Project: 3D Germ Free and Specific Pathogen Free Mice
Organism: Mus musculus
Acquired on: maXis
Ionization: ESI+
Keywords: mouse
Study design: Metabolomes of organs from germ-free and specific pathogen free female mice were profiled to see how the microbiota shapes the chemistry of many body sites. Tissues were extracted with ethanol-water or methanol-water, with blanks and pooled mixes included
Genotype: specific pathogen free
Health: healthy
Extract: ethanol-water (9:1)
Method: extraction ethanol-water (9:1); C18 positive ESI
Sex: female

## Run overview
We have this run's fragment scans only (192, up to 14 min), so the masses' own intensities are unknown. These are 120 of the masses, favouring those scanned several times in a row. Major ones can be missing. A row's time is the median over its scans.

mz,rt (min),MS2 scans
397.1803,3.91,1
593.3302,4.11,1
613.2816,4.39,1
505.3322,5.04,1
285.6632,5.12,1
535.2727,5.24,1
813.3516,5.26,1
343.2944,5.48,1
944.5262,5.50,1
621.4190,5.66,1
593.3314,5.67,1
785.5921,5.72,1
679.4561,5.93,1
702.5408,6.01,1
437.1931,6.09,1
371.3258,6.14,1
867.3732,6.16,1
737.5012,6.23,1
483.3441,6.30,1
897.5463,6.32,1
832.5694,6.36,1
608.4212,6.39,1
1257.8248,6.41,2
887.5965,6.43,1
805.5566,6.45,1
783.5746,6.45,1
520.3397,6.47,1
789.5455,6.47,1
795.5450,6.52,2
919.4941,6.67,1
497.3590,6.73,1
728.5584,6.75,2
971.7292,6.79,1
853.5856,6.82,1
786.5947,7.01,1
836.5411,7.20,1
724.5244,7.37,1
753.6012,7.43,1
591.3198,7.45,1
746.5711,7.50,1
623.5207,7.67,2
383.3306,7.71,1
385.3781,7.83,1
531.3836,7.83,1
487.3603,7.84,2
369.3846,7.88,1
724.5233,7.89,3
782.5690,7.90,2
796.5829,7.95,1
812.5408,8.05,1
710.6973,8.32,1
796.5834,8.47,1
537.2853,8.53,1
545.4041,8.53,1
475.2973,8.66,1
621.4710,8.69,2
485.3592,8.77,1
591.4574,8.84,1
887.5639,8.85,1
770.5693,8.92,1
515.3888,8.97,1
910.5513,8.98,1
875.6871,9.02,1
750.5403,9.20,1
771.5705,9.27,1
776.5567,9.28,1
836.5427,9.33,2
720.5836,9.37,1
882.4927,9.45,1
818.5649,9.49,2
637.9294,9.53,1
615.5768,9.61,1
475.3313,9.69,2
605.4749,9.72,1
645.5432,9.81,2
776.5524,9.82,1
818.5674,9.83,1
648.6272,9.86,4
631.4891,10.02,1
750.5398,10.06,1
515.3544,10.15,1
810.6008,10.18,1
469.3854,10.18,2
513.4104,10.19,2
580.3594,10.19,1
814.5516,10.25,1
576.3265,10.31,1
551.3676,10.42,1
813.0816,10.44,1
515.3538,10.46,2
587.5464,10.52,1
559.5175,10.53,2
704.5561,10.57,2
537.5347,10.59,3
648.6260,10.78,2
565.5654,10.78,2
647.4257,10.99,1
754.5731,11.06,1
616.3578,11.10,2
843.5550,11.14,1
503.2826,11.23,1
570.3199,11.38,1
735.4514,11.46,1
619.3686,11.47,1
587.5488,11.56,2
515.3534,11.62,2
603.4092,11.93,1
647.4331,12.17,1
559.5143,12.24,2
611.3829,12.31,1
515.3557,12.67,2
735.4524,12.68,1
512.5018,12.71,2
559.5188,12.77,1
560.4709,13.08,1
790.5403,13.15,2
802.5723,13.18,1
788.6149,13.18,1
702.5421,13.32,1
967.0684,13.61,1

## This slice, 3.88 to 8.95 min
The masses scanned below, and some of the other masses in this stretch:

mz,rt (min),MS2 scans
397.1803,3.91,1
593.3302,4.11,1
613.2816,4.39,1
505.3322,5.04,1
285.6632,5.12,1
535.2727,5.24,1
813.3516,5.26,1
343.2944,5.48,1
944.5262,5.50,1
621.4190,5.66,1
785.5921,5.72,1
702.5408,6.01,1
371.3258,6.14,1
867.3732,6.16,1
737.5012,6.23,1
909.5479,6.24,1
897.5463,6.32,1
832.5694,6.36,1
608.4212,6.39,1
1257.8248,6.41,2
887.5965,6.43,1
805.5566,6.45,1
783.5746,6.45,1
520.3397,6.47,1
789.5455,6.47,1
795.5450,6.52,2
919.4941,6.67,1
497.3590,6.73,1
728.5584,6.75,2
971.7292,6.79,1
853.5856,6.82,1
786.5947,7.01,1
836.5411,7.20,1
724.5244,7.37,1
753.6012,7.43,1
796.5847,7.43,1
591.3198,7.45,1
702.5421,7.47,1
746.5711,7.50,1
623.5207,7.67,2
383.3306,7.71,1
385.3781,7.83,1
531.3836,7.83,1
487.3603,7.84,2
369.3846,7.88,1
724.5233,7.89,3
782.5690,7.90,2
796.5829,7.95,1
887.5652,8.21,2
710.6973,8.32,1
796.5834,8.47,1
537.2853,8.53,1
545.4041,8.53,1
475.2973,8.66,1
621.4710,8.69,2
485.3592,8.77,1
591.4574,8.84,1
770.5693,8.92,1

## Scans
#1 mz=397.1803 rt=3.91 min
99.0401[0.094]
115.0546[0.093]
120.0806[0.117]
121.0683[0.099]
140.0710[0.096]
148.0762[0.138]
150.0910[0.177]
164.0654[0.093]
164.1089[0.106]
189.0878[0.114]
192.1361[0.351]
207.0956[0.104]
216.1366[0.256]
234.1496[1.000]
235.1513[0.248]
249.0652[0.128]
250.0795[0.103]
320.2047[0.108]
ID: Small ions: 140.0710 C7H10NO2+, 120.0806 C8H10N+, 115.0546 C9H7+.

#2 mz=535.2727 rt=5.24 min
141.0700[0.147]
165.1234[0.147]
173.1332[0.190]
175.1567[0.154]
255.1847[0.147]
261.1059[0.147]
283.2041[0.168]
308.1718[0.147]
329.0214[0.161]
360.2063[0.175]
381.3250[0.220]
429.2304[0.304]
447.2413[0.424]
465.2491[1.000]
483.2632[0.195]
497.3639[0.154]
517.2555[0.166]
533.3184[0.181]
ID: Small ions: 173.1332 C13H17+, 165.1234 C6H17N2O3+, 141.0700 C11H9+.

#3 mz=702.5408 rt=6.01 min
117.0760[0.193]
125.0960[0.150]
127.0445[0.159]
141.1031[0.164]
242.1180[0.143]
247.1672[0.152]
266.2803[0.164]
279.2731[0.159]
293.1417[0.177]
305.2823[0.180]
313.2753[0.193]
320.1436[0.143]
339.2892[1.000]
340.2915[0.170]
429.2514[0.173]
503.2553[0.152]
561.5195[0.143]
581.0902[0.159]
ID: Ion C39H77NO7P+, likely [M+NH4]+ of C39H73O7P; structure open.

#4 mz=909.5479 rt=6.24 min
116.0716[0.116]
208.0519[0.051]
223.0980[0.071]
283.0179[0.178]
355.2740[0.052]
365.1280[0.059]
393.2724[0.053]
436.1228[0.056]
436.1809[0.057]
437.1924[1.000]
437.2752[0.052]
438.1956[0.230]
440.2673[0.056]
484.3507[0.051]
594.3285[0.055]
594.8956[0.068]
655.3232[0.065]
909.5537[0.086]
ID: Best ion formula, uncertain: C47H83NaO13P+. Confidence 0.58.
Annotated peaks: 283.0179: C6H13NaO9P+ | 437.2752: C21H41O9+

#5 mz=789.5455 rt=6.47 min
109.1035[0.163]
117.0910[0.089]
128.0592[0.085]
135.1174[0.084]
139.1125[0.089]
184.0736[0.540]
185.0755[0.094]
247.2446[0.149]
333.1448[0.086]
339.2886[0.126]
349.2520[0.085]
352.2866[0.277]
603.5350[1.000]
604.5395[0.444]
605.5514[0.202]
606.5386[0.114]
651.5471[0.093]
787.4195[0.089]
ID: Small ions: 139.1125 C9H15O+, 135.1174 C10H15+.

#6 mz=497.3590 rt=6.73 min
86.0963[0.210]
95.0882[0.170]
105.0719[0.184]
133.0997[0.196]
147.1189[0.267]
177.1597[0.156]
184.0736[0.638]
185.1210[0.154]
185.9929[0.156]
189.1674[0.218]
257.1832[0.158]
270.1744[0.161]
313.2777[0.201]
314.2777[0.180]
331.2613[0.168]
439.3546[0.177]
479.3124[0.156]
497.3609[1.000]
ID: Small ions: 86.0963 C5H12N+.

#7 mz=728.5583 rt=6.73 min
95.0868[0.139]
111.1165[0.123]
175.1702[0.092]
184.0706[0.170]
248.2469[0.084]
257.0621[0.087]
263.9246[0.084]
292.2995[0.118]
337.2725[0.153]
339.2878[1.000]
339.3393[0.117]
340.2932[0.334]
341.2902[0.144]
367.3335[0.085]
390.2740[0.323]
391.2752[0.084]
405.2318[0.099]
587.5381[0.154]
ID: Ion formula C41H79NO7P+; adduct and structure open. Confidence 1.00. Class: Glycerophospholipids.
Annotated peaks: 111.1165: C8H15+ | 175.1702: C10H23O2+ | 292.2995: C20H38N+ | 337.2725: C21H37O3+ | 339.2878: C21H39O3+ | 390.2740: C24H38O4+• | 587.5381: C39H71O3+

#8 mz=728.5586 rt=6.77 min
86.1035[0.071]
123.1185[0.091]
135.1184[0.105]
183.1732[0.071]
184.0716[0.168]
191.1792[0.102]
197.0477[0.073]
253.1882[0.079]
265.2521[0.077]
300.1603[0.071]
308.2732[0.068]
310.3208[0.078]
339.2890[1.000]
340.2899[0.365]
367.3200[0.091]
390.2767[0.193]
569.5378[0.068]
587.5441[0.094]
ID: Ion formula C41H79NO7P+; adduct and structure open. Confidence 1.00. Class: Glycerophospholipids.
Annotated peaks: 191.1792: C14H23+ | 265.2521: C18H33O+ | 300.1603: C18H22NO3+ | 339.2890: C21H39O3+ | 367.3200: C23H43O3+

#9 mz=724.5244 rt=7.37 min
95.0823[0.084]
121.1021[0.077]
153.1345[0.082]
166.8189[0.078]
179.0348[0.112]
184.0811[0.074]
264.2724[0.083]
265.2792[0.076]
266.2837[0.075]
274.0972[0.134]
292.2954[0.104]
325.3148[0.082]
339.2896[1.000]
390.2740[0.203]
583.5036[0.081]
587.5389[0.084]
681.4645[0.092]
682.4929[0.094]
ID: Best ion formula, uncertain: C41H75NO7P+. Confidence 0.63.
Annotated peaks: 121.1021: C9H13+ | 179.0348: C9H7O4+ | 266.2837: C18H36N+ | 339.2896: C21H39O3+ | 390.2740: C24H38O4+• | 587.5389: C39H71O3+

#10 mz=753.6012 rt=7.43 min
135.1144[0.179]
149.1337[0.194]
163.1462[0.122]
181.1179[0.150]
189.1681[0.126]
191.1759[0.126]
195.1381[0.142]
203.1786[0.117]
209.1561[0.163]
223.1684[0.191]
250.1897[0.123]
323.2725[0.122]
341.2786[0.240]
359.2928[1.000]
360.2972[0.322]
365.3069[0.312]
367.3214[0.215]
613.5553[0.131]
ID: Ion formula C48H81O6+; adduct and structure open.

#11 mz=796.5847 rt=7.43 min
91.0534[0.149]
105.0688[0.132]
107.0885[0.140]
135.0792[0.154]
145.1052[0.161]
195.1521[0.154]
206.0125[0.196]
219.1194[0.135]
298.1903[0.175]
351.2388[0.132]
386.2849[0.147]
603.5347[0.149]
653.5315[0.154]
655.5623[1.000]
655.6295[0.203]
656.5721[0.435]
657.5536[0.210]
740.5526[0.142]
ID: [M+H]+ of PE 40:4, C45H82NO8P (rule-based lipid annotation). Sum composition; the individual chains are not resolved.
Annotated peaks: 91.0534: C7H7+ | 206.0125: C10H7O3P+• | 386.2849: C28H36N+ | 603.5347: C39H71O4+ | 655.5623: C43H75O4+ | 655.6295: C44H81NO2+• | 656.5721: C39H79NO4P+

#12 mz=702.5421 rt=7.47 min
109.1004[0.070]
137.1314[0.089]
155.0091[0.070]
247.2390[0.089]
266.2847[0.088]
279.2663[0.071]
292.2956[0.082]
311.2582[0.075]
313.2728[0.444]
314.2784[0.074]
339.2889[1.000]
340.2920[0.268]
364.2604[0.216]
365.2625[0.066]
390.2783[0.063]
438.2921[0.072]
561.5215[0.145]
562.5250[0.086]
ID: [M+H]+ of PE O-34:2, C39H76NO7P. Confidence 0.92.
Annotated peaks: 109.1004: C8H13+ | 266.2847: C18H36N+ | 311.2582: C19H35O3+ | 313.2728: C19H37O3+ | 339.2889: C21H39O3+ | 364.2604: C18H39NO4P+ | 390.2783: C20H41NO4P+ | 561.5215: C37H69O3+

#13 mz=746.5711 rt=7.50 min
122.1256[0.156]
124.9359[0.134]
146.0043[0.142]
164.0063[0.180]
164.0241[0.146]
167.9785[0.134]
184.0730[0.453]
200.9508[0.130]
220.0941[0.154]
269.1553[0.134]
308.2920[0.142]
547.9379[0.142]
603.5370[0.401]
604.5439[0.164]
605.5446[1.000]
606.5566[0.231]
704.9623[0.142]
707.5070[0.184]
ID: Best ion formula, uncertain: C41H81NO8P+. Confidence 0.84. Class: Glycerophospholipids.
Annotated peaks: 184.0730: C5H15NO4P+ | 269.1553: C18H21O2+ | 603.5370: C39H71O4+ | 604.5439: C35H75NO4P+ | 606.5566: C35H77NO4P+

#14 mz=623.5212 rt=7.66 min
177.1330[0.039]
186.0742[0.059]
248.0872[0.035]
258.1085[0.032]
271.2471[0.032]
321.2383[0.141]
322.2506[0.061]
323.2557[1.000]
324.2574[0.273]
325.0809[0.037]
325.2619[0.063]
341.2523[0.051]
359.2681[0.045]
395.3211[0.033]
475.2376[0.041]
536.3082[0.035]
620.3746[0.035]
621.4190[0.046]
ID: Ion formula C36H72NaO6+; adduct and structure open. A better scan would help confirm this. Confidence 0.92.
Annotated peaks: 321.2383: C18H34NaO3+ | 323.2557: C18H36NaO3+

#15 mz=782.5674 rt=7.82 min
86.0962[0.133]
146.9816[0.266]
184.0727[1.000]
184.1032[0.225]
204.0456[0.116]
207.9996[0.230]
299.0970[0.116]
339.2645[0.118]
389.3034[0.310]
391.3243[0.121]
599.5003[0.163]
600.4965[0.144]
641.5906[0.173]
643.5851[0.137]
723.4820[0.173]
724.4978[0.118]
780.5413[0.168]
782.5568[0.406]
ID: Ion C44H81NO8P+, likely [M+H]+ of C44H80NO8P; structure open. Confidence 0.82. Class: Glycerophospholipids.
Annotated peaks: 86.0962: C5H12N+ | 184.0727: C5H15NO4P+ | 207.9996: C5H7NO6P+ | 339.2645: C17H40O4P+ | 389.3034: C25H41O3+ | 391.3243: C28H41N+• | 599.5003: C39H67O4+ | 600.4965: C38H66NO4+ | 641.5906: C43H77O3+

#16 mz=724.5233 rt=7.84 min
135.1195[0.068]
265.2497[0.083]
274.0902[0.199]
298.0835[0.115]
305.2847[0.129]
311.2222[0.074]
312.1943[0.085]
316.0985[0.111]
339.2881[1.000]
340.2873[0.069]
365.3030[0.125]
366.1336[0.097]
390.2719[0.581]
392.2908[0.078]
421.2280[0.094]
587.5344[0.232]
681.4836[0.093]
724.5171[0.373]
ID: Likely the lipid PE 36:3 (C41H76NO8P, [M+H-H2O]+). Confidence 0.75.
Annotated peaks: 298.0835: C13H17NO5P+ | 305.2847: C21H37O+ | 311.2222: C18H31O4+ | 339.2881: C21H39O3+ | 365.3030: C23H41O3+ | 392.2908: C20H43NO4P+ | 681.4836: C39H70O7P+ loss of C2H5N

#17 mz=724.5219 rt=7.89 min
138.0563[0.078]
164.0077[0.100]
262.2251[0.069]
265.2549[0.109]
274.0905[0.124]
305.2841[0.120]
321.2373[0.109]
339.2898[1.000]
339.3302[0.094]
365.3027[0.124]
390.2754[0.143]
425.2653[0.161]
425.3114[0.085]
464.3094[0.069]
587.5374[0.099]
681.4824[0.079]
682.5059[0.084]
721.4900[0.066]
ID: A weak lead: PE 36:3, C41H76NO8P, [M+H-H2O]+. A better scan would help confirm this. Confidence 0.68.
Annotated peaks: 305.2841: C21H37O+ | 339.2898: C21H39O3+ | 365.3027: C23H41O3+ | 390.2754: C20H41NO4P+ | 425.2653: C20H42O7P+ | 587.5374: C39H71O3+ | 681.4824: C39H70O7P+ loss of C2H5N

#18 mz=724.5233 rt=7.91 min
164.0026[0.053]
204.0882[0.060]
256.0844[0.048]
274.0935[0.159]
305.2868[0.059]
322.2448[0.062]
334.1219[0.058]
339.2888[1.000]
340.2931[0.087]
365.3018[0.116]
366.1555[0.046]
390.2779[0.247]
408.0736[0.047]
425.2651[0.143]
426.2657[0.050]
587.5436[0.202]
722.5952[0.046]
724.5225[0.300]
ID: A weak lead: PE 36:3, C41H76NO8P, [M+H-H2O]+. A better scan would help confirm this. Confidence 0.67.
Annotated peaks: 339.2888: C21H39O3+ | 425.2651: C20H42O7P+ | 724.5225: C41H75NO7P+ precursor

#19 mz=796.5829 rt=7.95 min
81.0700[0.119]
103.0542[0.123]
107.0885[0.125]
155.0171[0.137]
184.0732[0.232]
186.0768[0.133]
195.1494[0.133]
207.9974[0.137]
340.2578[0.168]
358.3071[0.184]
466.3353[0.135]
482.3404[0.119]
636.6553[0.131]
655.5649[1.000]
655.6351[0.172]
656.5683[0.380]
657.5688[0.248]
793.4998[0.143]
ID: Ion formula C45H83NO8P+; adduct and structure open. Confidence 0.93. Class: Glycerophospholipids.
Annotated peaks: 81.0700: C6H9+ | 103.0542: C8H7+ | 184.0732: C5H15NO4P+ | 186.0768: C8H12NO4+ | 482.3404: C27H49NO4P+ | 655.5649: C43H75O4+

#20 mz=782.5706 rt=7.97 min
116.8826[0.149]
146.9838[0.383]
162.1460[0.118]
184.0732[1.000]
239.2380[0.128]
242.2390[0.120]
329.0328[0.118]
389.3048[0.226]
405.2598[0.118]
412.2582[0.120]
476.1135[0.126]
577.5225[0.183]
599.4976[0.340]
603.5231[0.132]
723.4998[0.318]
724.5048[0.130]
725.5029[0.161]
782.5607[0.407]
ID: Best ion formula, uncertain: C44H81NO8P+. Confidence 0.58. Class: Glycerophospholipids.
Annotated peaks: 146.9838: C4H4O4P+ | 184.0732: C5H15NO4P+ | 239.2380: C16H31O+ | 389.3048: C25H41O3+ | 405.2598: C31H33+ | 723.4998: C41H72O8P+ loss of C3H9N | 725.5029: C40H72NO8P+• | 782.5607: C44H81NO8P+ precursor

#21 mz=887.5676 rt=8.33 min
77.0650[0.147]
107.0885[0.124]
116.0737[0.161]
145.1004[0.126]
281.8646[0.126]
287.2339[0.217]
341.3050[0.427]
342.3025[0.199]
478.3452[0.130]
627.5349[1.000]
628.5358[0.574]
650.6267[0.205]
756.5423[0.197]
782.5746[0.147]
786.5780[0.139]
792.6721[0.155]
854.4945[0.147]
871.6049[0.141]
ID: A weak lead: PI 38:4, C47H83O13P, [M+H]+. A better scan would help confirm this. Confidence 0.66.
Annotated peaks: 145.1004: C11H13+ | 341.3050: C21H41O3+ | 478.3452: C32H46O3+• | 627.5349: C41H71O4+ | 786.5780: C44H83O9P+•

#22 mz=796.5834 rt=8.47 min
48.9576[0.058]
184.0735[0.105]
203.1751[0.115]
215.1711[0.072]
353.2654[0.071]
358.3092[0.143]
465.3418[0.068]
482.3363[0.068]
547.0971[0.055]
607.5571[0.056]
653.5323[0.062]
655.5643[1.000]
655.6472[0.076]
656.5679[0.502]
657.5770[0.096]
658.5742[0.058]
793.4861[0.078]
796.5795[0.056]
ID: Ion formula C45H83NO8P+; adduct and structure open. Confidence 0.98. Class: Glycerophospholipids.
Annotated peaks: 184.0735: C5H15NO4P+ | 358.3092: C24H40NO+ | 655.5643: C43H75O4+ | 796.5795: C45H83NO8P+ precursor

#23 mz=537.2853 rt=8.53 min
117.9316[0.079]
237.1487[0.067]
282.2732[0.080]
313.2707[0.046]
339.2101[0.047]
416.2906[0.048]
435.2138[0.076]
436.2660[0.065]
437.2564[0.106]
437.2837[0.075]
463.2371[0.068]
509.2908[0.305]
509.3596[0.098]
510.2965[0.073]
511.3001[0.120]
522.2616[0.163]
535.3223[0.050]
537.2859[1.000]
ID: Best ion formula, uncertain: C33H37N4O3+.

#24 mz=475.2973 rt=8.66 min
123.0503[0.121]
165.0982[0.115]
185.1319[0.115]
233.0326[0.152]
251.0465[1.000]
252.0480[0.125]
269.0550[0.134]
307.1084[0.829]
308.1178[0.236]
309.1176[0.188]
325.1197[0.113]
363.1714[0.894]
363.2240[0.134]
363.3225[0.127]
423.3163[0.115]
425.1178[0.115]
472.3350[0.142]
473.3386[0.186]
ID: Best ion formula, uncertain: C28H44O4P+. Confidence 0.85. Class: Organic phosphoric acids and derivatives.
Annotated peaks: 185.1319: C14H17+ | 251.0465: C12H12O4P+ | 307.1084: C16H20O4P+ | 308.1178: C16H21O4P+• | 363.1714: C20H28O4P+
Chance of each structure for C28H43O4P [M+H]+: CC(C)(C)CC(C)(C)c1ccc(OP(=O)(O)Oc2ccc(C(C)(C)CC(C)(C)C)cc2)cc1, p=29% | bis(4-tert-butylphenyl) 2-ethylhexyl phosphate, CCCCC(CC)COP(=O)(Oc1ccc(C(C)(C)C)cc1)Oc1ccc(C(C)(C)C)cc1, p=12% | bis(2,4-ditert-butylphenyl) hydrogen phosphate, CC(C)(C)c1ccc(OP(=O)(O)Oc2ccc(C(C)(C)C)cc2C(C)(C)C)c(C(C)(C)C)c1, p=7% | 2-hexyldecyl diphenyl phosphate, CCCCCCCCC(CCCCCC)COP(=O)(Oc1ccccc1)Oc1ccccc1, p=7% | bis(4-octylphenyl) hydrogen phosphate, CCCCCCCCc1ccc(OP(=O)(O)Oc2ccc(CCCCCCCC)cc2)cc1, p=6% | not listed, p=39%

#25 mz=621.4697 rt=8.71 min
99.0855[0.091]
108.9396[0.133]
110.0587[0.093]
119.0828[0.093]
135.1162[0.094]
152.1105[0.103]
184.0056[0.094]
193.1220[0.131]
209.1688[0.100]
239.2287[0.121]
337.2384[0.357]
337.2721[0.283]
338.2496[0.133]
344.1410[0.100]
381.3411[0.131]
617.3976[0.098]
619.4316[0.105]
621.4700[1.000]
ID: Best ion formula, uncertain: C35H66NaO7+.

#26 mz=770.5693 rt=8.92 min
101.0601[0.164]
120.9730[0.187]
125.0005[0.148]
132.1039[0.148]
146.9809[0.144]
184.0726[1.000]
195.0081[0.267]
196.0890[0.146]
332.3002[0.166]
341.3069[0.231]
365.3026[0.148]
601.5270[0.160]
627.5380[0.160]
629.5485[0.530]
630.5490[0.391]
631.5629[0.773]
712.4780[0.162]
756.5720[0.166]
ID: Ion formula C43H81NO8P+; adduct and structure open. Confidence 0.91.
Annotated peaks: 101.0601: C5H9O2+ | 125.0005: C2H6O4P+ | 184.0726: C5H15NO4P+ | 627.5380: C41H71O4+ | 629.5485: C41H73O4+ | 631.5629: C41H75O4+

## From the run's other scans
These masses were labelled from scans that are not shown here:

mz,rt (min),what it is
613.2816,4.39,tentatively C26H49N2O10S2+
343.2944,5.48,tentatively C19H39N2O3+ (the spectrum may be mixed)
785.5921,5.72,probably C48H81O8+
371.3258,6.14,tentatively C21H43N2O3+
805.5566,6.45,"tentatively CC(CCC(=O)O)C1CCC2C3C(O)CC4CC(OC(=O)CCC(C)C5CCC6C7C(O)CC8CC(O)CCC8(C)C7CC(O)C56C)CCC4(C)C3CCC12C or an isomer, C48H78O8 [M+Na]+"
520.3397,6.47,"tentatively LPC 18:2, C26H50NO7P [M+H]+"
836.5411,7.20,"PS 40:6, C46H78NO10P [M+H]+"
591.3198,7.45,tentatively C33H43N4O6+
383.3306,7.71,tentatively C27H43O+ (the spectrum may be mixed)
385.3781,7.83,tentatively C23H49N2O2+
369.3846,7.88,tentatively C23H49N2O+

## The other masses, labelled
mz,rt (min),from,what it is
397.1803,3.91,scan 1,unknown
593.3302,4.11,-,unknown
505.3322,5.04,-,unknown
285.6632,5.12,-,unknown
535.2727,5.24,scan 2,unknown
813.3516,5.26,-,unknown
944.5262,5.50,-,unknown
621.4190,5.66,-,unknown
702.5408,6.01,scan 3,probably C39H73O7P [M+NH4]+
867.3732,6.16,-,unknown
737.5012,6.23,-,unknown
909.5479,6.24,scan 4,tentatively C47H83NaO13P+
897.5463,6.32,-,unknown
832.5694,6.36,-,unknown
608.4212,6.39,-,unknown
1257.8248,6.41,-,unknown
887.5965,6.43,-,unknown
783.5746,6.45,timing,probably [M+H]+ of the molecule that gives 805.5566 (C48H78O8)
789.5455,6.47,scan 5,unknown
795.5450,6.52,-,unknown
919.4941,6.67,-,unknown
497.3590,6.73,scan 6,unknown
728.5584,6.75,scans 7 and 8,C41H79NO7P+
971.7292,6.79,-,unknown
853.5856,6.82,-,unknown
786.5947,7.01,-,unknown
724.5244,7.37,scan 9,tentatively C41H75NO7P+
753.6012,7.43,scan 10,probably C48H81O6+
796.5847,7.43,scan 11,"PE 40:4, C45H82NO8P [M+H]+"
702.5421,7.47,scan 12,"PE O-34:2, C39H76NO7P [M+H]+"
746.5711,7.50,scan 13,tentatively C41H81NO8P+
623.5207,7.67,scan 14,probably C36H72NaO6+
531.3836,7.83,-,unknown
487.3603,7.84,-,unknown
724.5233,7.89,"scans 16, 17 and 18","likely PE 36:3, C41H76NO8P [M+H-H2O]+"
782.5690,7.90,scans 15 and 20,probably C44H80NO8P [M+H]+
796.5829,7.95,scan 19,C45H83NO8P+
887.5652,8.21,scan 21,"tentatively PI 38:4, C47H83O13P [M+H]+"
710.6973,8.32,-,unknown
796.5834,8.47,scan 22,C45H83NO8P+
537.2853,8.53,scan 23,tentatively C33H37N4O3+
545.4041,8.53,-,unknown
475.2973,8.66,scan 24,tentatively C28H44O4P+
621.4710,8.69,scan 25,tentatively C35H66NaO7+
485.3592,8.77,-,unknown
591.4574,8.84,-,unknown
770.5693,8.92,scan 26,C43H81NO8P+

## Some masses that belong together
- At 6.45 min, 2 masses probably come from one molecule, tentatively CC(CCC(=O)O)C1CCC2C3C(O)CC4CC(OC(=O)CCC(C)C5CCC6C7C(O)CC8CC(O)CCC8(C)C7CC(O)C56C)CCC4(C)C3CCC12C or an isomer (C48H78O8): 805.5566 [M+Na]+ and 783.5746 [M+H]+.